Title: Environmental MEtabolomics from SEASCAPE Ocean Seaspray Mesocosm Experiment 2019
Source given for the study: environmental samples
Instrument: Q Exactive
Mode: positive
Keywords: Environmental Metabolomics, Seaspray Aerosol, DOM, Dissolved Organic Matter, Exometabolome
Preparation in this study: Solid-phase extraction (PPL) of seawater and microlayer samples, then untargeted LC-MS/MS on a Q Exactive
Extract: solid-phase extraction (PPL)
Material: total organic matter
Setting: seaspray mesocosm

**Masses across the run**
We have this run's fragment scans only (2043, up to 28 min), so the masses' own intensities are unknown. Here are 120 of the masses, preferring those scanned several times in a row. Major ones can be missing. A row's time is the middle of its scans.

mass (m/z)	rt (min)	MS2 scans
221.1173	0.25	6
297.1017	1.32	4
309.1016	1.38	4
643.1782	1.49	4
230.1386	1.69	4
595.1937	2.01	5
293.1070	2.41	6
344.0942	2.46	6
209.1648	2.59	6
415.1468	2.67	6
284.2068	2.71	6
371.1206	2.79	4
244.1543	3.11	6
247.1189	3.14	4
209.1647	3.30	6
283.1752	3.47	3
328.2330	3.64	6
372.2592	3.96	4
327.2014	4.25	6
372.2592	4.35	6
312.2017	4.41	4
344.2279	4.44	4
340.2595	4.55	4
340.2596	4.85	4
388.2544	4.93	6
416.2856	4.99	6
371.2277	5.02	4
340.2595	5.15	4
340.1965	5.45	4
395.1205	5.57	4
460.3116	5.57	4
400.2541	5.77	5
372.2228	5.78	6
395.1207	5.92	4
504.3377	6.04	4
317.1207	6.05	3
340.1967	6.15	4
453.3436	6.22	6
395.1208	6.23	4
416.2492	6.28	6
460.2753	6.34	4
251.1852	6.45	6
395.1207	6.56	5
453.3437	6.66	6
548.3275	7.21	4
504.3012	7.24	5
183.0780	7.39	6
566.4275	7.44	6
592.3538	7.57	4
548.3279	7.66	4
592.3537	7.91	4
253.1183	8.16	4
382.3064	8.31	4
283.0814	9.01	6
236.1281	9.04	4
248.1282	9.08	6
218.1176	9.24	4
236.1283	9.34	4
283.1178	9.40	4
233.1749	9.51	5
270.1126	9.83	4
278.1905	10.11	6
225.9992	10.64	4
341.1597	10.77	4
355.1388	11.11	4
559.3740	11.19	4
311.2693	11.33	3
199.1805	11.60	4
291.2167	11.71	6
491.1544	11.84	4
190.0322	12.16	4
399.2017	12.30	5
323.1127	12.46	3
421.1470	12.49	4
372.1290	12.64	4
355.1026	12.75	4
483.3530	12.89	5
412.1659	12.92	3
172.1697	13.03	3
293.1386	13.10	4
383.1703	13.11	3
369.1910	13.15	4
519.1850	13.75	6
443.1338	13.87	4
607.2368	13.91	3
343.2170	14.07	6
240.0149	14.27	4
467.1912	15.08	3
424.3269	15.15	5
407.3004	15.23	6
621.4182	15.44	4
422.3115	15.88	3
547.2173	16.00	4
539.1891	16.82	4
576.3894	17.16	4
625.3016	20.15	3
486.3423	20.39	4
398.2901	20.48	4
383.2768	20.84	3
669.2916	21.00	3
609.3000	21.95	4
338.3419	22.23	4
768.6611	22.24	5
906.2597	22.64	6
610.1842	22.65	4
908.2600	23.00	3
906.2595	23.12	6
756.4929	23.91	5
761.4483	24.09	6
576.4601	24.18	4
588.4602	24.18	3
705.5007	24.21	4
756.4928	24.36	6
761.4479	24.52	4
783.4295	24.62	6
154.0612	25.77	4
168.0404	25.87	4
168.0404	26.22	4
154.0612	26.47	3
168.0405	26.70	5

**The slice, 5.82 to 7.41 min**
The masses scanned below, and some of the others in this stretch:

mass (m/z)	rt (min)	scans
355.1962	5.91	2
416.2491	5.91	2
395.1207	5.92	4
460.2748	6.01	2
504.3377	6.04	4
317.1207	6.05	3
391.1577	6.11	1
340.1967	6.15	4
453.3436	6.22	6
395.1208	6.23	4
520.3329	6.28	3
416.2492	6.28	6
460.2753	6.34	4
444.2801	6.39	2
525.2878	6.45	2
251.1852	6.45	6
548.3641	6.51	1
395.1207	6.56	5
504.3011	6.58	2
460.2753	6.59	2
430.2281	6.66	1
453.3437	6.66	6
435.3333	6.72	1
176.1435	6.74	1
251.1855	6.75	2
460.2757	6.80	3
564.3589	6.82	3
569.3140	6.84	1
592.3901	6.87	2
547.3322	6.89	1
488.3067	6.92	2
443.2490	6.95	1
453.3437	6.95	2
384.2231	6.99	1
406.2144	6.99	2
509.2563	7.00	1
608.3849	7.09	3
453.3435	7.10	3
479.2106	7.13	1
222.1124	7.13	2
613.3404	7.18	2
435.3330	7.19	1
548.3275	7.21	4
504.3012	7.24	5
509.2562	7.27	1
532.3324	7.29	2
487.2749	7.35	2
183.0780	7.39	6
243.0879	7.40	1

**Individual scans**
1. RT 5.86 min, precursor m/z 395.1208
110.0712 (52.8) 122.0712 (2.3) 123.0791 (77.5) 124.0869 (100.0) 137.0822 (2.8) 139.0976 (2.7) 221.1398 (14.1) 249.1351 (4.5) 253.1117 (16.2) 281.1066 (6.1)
Tentative formulas, best first: C17H23N4O3S2+, score 0.51. If right, neutral C17H22N4O3S2, [M+H]+. If C17H23N4O3S2+: peaks explained: 281.1066 C12H17N4O2S+, 253.1117 C11H17N4OS+, 249.1351 C12H17N4O2+, 124.0869 C6H10N3+, 110.0712 C5H8N3+. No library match.

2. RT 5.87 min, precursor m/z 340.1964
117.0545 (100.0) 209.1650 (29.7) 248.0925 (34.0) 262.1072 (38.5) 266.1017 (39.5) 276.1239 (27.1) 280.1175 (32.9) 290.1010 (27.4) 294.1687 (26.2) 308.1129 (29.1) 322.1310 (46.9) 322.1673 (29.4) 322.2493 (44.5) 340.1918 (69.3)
By mass alone: 117.0545 C5H9O3+. No confident formula. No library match.

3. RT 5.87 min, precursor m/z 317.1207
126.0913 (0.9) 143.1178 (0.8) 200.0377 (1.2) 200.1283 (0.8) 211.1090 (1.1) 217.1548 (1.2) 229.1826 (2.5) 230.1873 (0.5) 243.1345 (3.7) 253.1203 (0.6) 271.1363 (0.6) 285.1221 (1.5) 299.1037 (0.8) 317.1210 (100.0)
By mass alone: 143.1178 C7H15N2O+, 126.0913 C7H12NO+. No confident formula. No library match.

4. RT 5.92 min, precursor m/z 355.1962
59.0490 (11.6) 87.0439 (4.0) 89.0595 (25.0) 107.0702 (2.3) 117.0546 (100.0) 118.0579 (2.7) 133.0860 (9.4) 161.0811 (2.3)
[M+H]+ of C15H30O9; best candidate, uncertain: COC(=O)COCCOCCOCCOCCOCCOCCO. Estimated probability 0.62.
Chance of each structure for C15H30O9 [M+H]+:
- COC(=O)COCCOCCOCCOCCOCCOCCO 0.62
- something else 0.38
Peak assignments:
- 59.0490: C3H7O+
- 87.0439: C4H7O2+
- 89.0595: C4H9O2+
- 117.0546: C5H9O3+
- 133.0860: C6H13O3+

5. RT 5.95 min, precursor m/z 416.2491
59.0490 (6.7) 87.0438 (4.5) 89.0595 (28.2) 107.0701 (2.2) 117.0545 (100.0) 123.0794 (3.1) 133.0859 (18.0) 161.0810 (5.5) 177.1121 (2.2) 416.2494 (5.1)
[M+NH4]+ of C17H34O10, probably COC(=O)COCCOCCOCCOCCOCCOCCOCCO. Estimated probability 0.70. Class: Carboxylic acids and derivatives.
Chance of each structure for C17H34O10 [M+NH4]+:
- COC(=O)COCCOCCOCCOCCOCCOCCOCCO 0.70
- O=C(O)CCOCCOCCOCCOCCOCCOCCOCCO 0.04
- something else 0.26
Peak assignments:
- 59.0490: C3H7O+
- 87.0438: C4H7O2+
- 89.0595: C4H9O2+
- 117.0545: C5H9O3+
- 133.0859: C6H13O3+
- 161.0810: C7H13O4+
- 416.2494: C17H38NO10+ (precursor)

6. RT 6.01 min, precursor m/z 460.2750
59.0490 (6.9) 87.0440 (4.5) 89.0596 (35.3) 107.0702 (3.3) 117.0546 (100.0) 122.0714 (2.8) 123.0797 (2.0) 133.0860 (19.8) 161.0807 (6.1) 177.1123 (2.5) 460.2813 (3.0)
[M+NH4]+ of C19H38O11, probably COC(=O)COCCOCCOCCOCCOCCOCCOCCOCCO. Estimated probability 0.73. Class: Carboxylic acids and derivatives.
Chance of each structure for C19H38O11 [M+NH4]+:
- COC(=O)COCCOCCOCCOCCOCCOCCOCCOCCO 0.73
- O=C(O)CCOCCOCCOCCOCCOCCOCCOCCOCCO 0.05
- something else 0.22
Peak assignments:
- 59.0490: C3H7O+
- 87.0440: C4H7O2+
- 89.0596: C4H9O2+
- 117.0546: C5H9O3+
- 133.0860: C6H13O3+
- 161.0807: C7H13O4+

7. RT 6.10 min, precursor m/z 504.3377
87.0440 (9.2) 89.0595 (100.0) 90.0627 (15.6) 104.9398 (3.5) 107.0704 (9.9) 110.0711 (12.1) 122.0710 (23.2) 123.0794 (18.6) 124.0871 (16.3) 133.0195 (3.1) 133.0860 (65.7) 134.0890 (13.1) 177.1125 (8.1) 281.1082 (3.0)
[M+NH4]+ of C22H46O11; best candidate, uncertain: CCOCCOCCOCCOCCOCCOCCOCCOCCOCCOCCO. This scan alone may not settle the call. Estimated probability 0.58.
Chance of each structure for C22H46O11 [M+NH4]+:
- CCOCCOCCOCCOCCOCCOCCOCCOCCOCCOCCO 0.58
- OCCOCCOCCOCCOCCCCOCCOCCOCCOCCOCCO 0.03
- something else 0.39
Peak assignments:
- 87.0440: C4H7O2+
- 89.0595: C4H9O2+
- 107.0704: C4H11O3+
- 123.0794: C8H11O+
- 133.0860: C6H13O3+
- 177.1125: C8H17O4+

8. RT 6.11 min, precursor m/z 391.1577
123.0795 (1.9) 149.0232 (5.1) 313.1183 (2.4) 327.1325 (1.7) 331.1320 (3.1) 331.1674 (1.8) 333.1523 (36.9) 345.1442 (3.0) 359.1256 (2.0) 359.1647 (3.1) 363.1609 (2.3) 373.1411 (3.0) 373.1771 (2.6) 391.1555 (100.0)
Likely formula C15H28O10 ([M+Na]+, ion C15H28NaO10+). This scan alone may not settle the call. Estimated probability 0.90.
Chance of each structure for C15H28O10 [M+Na]+:
- COC(=O)COCCOCCOCCOCCOCCOCC(=O)O 0.39
- something else 0.61
Peak assignments:
- 123.0795: C8H11O+
- 149.0232: C8H5O3+
- 333.1523: C13H26NaO8+
- 391.1555: C15H28NaO10+ (precursor)

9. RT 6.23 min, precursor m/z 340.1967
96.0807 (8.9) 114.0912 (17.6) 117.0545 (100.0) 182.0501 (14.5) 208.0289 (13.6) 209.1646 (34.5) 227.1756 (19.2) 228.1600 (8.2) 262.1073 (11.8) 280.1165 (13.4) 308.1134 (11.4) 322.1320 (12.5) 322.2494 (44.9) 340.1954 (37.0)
By mass alone: 117.0545 C5H9O3+, 114.0912 C6H12NO+, 96.0807 C6H10N+. No confident formula. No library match.

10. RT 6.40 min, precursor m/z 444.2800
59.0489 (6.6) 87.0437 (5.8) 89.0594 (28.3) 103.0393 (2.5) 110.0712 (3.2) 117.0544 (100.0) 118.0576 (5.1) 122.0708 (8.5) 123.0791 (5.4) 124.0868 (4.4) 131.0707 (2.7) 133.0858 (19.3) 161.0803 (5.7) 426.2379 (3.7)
[M+NH4]+ of C19H38O10; best candidate, uncertain: CCOCCOCCOCCOCCOCCOCCOCCOCC(=O)OC. Estimated probability 0.52. Class: Carboxylic acids and derivatives.
Chance of each structure for C19H38O10 [M+NH4]+:
- CCOCCOCCOCCOCCOCCOCCOCCOCC(=O)OC 0.52
- CCOC(=O)CCOCCOCCOCCOCCOCCOCCOCCO 0.04
- something else 0.44
Peak assignments:
- 59.0489: C3H7O+
- 87.0437: C4H7O2+
- 89.0594: C4H9O2+
- 117.0544: C5H9O3+
- 133.0858: C6H13O3+
- 161.0803: C7H13O4+

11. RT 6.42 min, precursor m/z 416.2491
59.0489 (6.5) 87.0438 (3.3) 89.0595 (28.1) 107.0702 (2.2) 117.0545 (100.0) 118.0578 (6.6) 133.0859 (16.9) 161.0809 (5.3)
[M+NH4]+ of C17H34O10, probably COC(=O)COCCOCCOCCOCCOCCOCCOCCO. Estimated probability 0.70. Class: Carboxylic acids and derivatives.
Chance of each structure for C17H34O10 [M+NH4]+:
- COC(=O)COCCOCCOCCOCCOCCOCCOCCO 0.70
- O=C(O)CCOCCOCCOCCOCCOCCOCCOCCO 0.04
- something else 0.26
Peak assignments:
- 59.0489: C3H7O+
- 89.0595: C4H9O2+
- 117.0545: C5H9O3+
- 133.0859: C6H13O3+
- 161.0809: C7H13O4+

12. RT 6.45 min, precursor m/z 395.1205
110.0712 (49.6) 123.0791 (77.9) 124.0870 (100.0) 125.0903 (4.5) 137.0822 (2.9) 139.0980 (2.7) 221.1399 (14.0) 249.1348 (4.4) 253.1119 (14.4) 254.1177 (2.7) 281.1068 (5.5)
Tentative formulas, best first: C17H23N4O3S2+, score 0.54. If right, neutral C17H22N4O3S2, [M+H]+. If C17H23N4O3S2+: peaks explained: 281.1068 C12H17N4O2S+, 253.1119 C11H17N4OS+, 249.1348 C12H17N4O2+, 124.0870 C6H10N3+, 110.0712 C5H8N3+. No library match.

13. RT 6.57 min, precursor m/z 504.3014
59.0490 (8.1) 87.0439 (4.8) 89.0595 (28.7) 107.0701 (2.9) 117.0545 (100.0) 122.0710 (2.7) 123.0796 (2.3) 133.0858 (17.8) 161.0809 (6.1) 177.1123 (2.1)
[M+NH4]+ of C21H42O12, probably COC(=O)COCCOCCOCCOCCOCCOCCOCCOCCOCCO. Estimated probability 0.79.
Chance of each structure for C21H42O12 [M+NH4]+:
- COC(=O)COCCOCCOCCOCCOCCOCCOCCOCCOCCO 0.79
- something else 0.21
Peak assignments:
- 59.0490: C3H7O+
- 87.0439: C4H7O2+
- 89.0595: C4H9O2+
- 117.0545: C5H9O3+
- 133.0858: C6H13O3+
- 161.0809: C7H13O4+

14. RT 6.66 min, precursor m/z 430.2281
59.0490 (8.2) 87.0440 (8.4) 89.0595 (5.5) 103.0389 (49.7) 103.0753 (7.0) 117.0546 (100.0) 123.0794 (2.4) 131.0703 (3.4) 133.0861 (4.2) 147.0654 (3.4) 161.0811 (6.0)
[M+NH4]+ of C17H32O11, probably COC(=O)COCCOCCOCCOCCOCCOCCOCC(=O)O. Estimated probability 0.74. Class: Carboxylic acids and derivatives.
Chance of each structure for C17H32O11 [M+NH4]+:
- COC(=O)COCCOCCOCCOCCOCCOCCOCC(=O)O 0.74
- something else 0.26
Peak assignments:
- 59.0490: C3H7O+
- 87.0440: C4H7O2+
- 89.0595: C4H9O2+
- 103.0389: C4H7O3+
- 103.0753: C5H11O2+
- 117.0546: C5H9O3+
- 133.0861: C6H13O3+
- 161.0811: C7H13O4+

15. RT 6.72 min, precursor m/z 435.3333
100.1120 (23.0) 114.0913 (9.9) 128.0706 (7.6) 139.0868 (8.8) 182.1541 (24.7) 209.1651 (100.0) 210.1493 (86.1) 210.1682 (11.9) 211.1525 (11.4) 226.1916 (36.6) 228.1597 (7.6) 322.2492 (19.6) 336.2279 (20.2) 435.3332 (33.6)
Likely formula C24H42N4O3 ([M+H]+, ion C24H43N4O3+). Estimated probability 0.75.
Peak assignments:
- 100.1120: C6H14N+
- 114.0913: C6H12NO+
- 128.0706: C6H10NO2+
- 139.0868: C7H11N2O+
- 182.1541: C11H20NO+
- 209.1651: C12H21N2O+
- 210.1493: C12H20NO2+
- 226.1916: C12H24N3O+
- 228.1597: C12H22NO3+
- 322.2492: C18H32N3O2+
- 336.2279: C18H30N3O3+
- 435.3332: C24H43N4O3+ (precursor)

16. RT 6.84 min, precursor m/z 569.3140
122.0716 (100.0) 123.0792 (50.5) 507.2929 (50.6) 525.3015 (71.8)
Ion formula C24H50NaO13+; adduct and structure open. This ion alone may not settle the call.

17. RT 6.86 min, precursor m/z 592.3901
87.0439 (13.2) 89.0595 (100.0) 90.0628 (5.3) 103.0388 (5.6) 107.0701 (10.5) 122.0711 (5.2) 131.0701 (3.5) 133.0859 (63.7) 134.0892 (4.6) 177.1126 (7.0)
Likely formula C26H54O13 ([M+NH4]+, ion C26H58NO13+). Estimated probability 0.81. Class: Organooxygen compounds.
Chance of each structure for C26H54O13 [M+NH4]+:
- CCOCCOCCOCCOCCOCCOCCOCCOCCOCCOCCOCCOCCO 0.16
- OCCOCCOCCOCCOCCOCCCCOCCOCCOCCOCCOCCOCCO 0.09
- something else 0.75
Peak assignments:
- 87.0439: C4H7O2+
- 89.0595: C4H9O2+
- 103.0388: C4H7O3+
- 107.0701: C4H11O3+
- 133.0859: C6H13O3+
- 177.1126: C8H17O4+

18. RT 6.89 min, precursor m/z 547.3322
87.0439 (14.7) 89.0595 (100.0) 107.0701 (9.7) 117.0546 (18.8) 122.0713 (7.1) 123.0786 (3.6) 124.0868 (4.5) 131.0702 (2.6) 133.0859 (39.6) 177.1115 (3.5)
[M+H]+ of C24H50O13, probably dodecaethylene glycol, OCCOCCOCCOCCOCCOCCOCCOCCOCCOCCOCCOCCO. Estimated probability 0.82. Class: Organooxygen compounds.
Chance of each structure for C24H50O13 [M+H]+:
- dodecaethylene glycol, OCCOCCOCCOCCOCCOCCOCCOCCOCCOCCOCCOCCO 0.82
- something else 0.18
Peak assignments:
- 87.0439: C4H7O2+
- 89.0595: C4H9O2+
- 107.0701: C4H11O3+
- 117.0546: C5H9O3+
- 133.0859: C6H13O3+

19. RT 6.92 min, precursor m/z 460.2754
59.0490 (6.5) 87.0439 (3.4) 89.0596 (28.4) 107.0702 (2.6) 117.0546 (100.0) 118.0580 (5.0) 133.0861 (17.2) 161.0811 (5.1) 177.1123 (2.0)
[M+NH4]+ of C19H38O11, probably COC(=O)COCCOCCOCCOCCOCCOCCOCCOCCO. Estimated probability 0.73.
Chance of each structure for C19H38O11 [M+NH4]+:
- COC(=O)COCCOCCOCCOCCOCCOCCOCCOCCO 0.73
- O=C(O)CCOCCOCCOCCOCCOCCOCCOCCOCCO 0.05
- something else 0.22
Peak assignments:
- 59.0490: C3H7O+
- 89.0596: C4H9O2+
- 117.0546: C5H9O3+
- 133.0861: C6H13O3+
- 161.0811: C7H13O4+

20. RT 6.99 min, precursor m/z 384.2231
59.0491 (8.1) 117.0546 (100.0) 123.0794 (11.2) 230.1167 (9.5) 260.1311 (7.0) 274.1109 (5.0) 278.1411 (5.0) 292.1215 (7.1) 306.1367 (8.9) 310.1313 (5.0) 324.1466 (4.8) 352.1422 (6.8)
[M+NH4]+ of C16H30O9; best candidate, uncertain: CCOC(=O)CCOCCOCCOCCOCCOCC(=O)OC. This scan alone may not settle the call. Estimated probability 0.60.
Chance of each structure for C16H30O9 [M+NH4]+:
- CCOC(=O)CCOCCOCCOCCOCCOCC(=O)OC 0.60
- something else 0.40
Peak assignments:
- 59.0491: C3H7O+
- 117.0546: C5H9O3+

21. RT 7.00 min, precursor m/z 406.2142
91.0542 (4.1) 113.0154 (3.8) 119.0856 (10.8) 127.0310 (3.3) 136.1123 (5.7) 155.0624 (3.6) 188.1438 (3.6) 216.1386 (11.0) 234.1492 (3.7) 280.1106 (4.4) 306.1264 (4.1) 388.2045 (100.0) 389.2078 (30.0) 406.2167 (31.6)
Likely formula C23H32ClNO3 ([M+H]+, ion C23H33ClNO3+). Estimated probability 0.89.
Chance of each structure for C23H32ClNO3 [M+H]+:
- halichlorine, CC1C=CC(O)C=C(Cl)CCOC(=O)C2=CCC3CCCC4(CCCC14)N3C2 0.18
- something else 0.82
Peak assignments:
- 91.0542: C7H7+
- 119.0856: C9H11+
- 136.1123: C9H14N+
- 216.1386: C14H18NO+
- 280.1106: C15H19ClNO2+
- 306.1264: C17H21ClNO2+
- 388.2045: C23H31ClNO2+
- 406.2167: C23H33ClNO3+ (precursor)

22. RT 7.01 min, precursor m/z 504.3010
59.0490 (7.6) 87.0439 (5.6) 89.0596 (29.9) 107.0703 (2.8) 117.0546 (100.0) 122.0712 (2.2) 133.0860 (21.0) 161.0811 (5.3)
[M+NH4]+ of C21H42O12, probably COC(=O)COCCOCCOCCOCCOCCOCCOCCOCCOCCO. Estimated probability 0.79. Class: Carboxylic acids and derivatives.
Chance of each structure for C21H42O12 [M+NH4]+:
- COC(=O)COCCOCCOCCOCCOCCOCCOCCOCCOCCO 0.79
- something else 0.21
Peak assignments:
- 59.0490: C3H7O+
- 87.0439: C4H7O2+
- 89.0596: C4H9O2+
- 117.0546: C5H9O3+
- 133.0860: C6H13O3+
- 161.0811: C7H13O4+

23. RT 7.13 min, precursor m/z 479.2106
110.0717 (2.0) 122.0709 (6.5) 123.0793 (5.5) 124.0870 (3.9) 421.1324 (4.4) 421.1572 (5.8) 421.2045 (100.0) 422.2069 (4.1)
[M+Na]+ of C19H36O12; best candidate, uncertain: COC(=O)COCCOCCOCCOCCOCCOCCOCCOCC(=O)O. Estimated probability 0.66.
Chance of each structure for C19H36O12 [M+Na]+:
- COC(=O)COCCOCCOCCOCCOCCOCCOCCOCC(=O)O 0.66
- something else 0.34
Peak assignments:
- 421.1324: C15H26NaO12+
- 421.2045: C17H34NaO10+

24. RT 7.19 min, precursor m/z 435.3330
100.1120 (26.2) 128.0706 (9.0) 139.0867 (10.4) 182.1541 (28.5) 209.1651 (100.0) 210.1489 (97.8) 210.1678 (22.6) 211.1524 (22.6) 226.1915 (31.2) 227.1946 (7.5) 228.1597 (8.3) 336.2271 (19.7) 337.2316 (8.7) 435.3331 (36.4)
Likely formula C24H42N4O3 ([M+H]+, ion C24H43N4O3+). Estimated probability 0.75.
Peak assignments:
- 100.1120: C6H14N+
- 128.0706: C6H10NO2+
- 139.0867: C7H11N2O+
- 182.1541: C11H20NO+
- 209.1651: C12H21N2O+
- 210.1489: C12H20NO2+
- 226.1915: C12H24N3O+
- 228.1597: C12H22NO3+
- 336.2271: C18H30N3O3+
- 435.3331: C24H43N4O3+ (precursor)

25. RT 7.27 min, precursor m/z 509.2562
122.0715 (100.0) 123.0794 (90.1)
This mass peaks at the same time as that of scan 22, and the two masses fit one molecule, C21H42O12, as [M+NH4]+ there and [M+Na]+ here. The ion is then C21H42NaO12+.

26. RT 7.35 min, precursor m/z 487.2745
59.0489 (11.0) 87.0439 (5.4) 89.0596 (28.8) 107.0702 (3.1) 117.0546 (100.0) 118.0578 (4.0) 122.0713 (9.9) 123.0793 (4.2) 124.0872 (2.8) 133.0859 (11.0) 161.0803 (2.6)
[M+H]+ of C21H42O12; best candidate, uncertain: COC(=O)COCCOCCOCCOCCOCCOCCOCCOCCOCCO. Estimated probability 0.62. Class: Carboxylic acids and derivatives.
Chance of each structure for C21H42O12 [M+H]+:
- COC(=O)COCCOCCOCCOCCOCCOCCOCCOCCOCCO 0.62
- O=C(O)CCOCCOCCOCCOCCOCCOCCOCCOCCOCCO 0.07
- something else 0.31
Peak assignments:
- 59.0489: C3H7O+
- 87.0439: C4H7O2+
- 89.0596: C4H9O2+
- 117.0546: C5H9O3+
- 133.0859: C6H13O3+

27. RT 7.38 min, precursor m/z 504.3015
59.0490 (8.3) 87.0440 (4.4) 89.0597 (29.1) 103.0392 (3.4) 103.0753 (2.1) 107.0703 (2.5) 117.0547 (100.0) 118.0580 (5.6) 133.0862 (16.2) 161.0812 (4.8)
[M+NH4]+ of C21H42O12, probably COC(=O)COCCOCCOCCOCCOCCOCCOCCOCCOCCO. Estimated probability 0.79. Class: Carboxylic acids and derivatives.
Chance of each structure for C21H42O12 [M+NH4]+:
- COC(=O)COCCOCCOCCOCCOCCOCCOCCOCCOCCO 0.79
- something else 0.21
Peak assignments:
- 59.0490: C3H7O+
- 87.0440: C4H7O2+
- 89.0597: C4H9O2+
- 117.0547: C5H9O3+
- 133.0862: C6H13O3+
- 161.0812: C7H13O4+

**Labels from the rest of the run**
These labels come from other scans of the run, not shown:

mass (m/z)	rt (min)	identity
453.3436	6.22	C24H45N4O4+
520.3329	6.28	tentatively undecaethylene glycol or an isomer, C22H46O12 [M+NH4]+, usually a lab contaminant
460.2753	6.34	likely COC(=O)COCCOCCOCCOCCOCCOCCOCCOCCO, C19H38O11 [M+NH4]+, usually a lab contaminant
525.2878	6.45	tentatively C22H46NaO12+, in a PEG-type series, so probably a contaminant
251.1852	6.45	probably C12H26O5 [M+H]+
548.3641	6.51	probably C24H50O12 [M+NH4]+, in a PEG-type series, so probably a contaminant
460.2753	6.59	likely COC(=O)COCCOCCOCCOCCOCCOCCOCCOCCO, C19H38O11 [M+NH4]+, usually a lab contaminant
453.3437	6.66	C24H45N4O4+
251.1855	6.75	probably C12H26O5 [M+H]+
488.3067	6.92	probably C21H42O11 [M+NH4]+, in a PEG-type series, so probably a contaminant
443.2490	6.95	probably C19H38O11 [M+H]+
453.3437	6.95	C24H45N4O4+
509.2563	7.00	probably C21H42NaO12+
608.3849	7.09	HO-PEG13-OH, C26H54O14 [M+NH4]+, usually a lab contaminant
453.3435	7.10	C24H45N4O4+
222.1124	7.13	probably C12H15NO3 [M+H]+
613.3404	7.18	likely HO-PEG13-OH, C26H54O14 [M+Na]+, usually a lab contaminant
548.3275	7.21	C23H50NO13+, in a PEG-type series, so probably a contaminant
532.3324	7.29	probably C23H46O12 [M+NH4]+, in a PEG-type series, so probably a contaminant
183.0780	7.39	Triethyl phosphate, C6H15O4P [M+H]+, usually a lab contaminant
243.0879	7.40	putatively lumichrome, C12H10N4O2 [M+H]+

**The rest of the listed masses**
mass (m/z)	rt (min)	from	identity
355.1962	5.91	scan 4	tentatively COC(=O)COCCOCCOCCOCCOCCOCCO, C15H30O9 [M+H]+, usually a lab contaminant
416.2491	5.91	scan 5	likely COC(=O)COCCOCCOCCOCCOCCOCCOCCO, C17H34O10 [M+NH4]+, usually a lab contaminant
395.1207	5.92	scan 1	unknown
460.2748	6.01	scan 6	likely COC(=O)COCCOCCOCCOCCOCCOCCOCCOCCO, C19H38O11 [M+NH4]+, usually a lab contaminant
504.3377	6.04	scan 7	tentatively CCOCCOCCOCCOCCOCCOCCOCCOCCOCCOCCO, C22H46O11 [M+NH4]+, usually a lab contaminant
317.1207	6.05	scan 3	unknown
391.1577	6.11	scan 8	probably C15H28O10 [M+Na]+
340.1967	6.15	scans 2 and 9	unknown
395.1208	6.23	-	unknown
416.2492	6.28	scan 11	likely COC(=O)COCCOCCOCCOCCOCCOCCOCCO, C17H34O10 [M+NH4]+, usually a lab contaminant
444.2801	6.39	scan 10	tentatively CCOCCOCCOCCOCCOCCOCCOCCOCC(=O)OC, C19H38O10 [M+NH4]+, usually a lab contaminant
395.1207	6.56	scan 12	unknown
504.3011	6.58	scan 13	likely COC(=O)COCCOCCOCCOCCOCCOCCOCCOCCOCCO, C21H42O12 [M+NH4]+, usually a lab contaminant
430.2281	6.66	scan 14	likely COC(=O)COCCOCCOCCOCCOCCOCCOCC(=O)O, C17H32O11 [M+NH4]+, usually a lab contaminant
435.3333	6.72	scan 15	probably C24H42N4O3 [M+H]+
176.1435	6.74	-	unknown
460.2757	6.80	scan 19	likely COC(=O)COCCOCCOCCOCCOCCOCCOCCOCCO, C19H38O11 [M+NH4]+, usually a lab contaminant
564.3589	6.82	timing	probably [M+NH4]+ of the molecule that gives 547.3322 (likely dodecaethylene glycol), usually a lab contaminant
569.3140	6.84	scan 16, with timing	probably [M+Na]+ of the molecule that gives 547.3322 (likely dodecaethylene glycol), usually a lab contaminant
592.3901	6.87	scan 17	probably C26H54O13 [M+NH4]+, in a PEG-type series, so probably a contaminant
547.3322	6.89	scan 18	likely dodecaethylene glycol, C24H50O13 [M+H]+, usually a lab contaminant
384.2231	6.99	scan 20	tentatively CCOC(=O)CCOCCOCCOCCOCCOCC(=O)OC, C16H30O9 [M+NH4]+, usually a lab contaminant
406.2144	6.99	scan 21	probably C23H32ClNO3 [M+H]+
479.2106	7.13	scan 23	tentatively COC(=O)COCCOCCOCCOCCOCCOCCOCCOCC(=O)O, C19H36O12 [M+Na]+, usually a lab contaminant
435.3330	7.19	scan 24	probably C24H42N4O3 [M+H]+
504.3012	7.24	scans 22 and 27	likely COC(=O)COCCOCCOCCOCCOCCOCCOCCOCCOCCO, C21H42O12 [M+NH4]+, usually a lab contaminant
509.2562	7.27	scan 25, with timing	probably [M+Na]+ of the molecule that gives 504.3012 (likely COC(=O)COCCOCCOCCOCCOCCOCCOCCOCCOCCO), usually a lab contaminant
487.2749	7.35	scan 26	tentatively COC(=O)COCCOCCOCCOCCOCCOCCOCCOCCOCCO, C21H42O12 [M+H]+, usually a lab contaminant

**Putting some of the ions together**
- At 6.89 min, 3 masses probably come from one molecule, likely dodecaethylene glycol (C24H50O13), usually a lab contaminant: 547.3322 [M+H]+, 569.3140 [M+Na]+ and 564.3589 [M+NH4]+.
- At 7.24 min, 2 masses probably come from one molecule, likely COC(=O)COCCOCCOCCOCCOCCOCCOCCOCCOCCO (C21H42O12), usually a lab contaminant: 504.3012 [M+NH4]+ and 509.2562 [M+Na]+.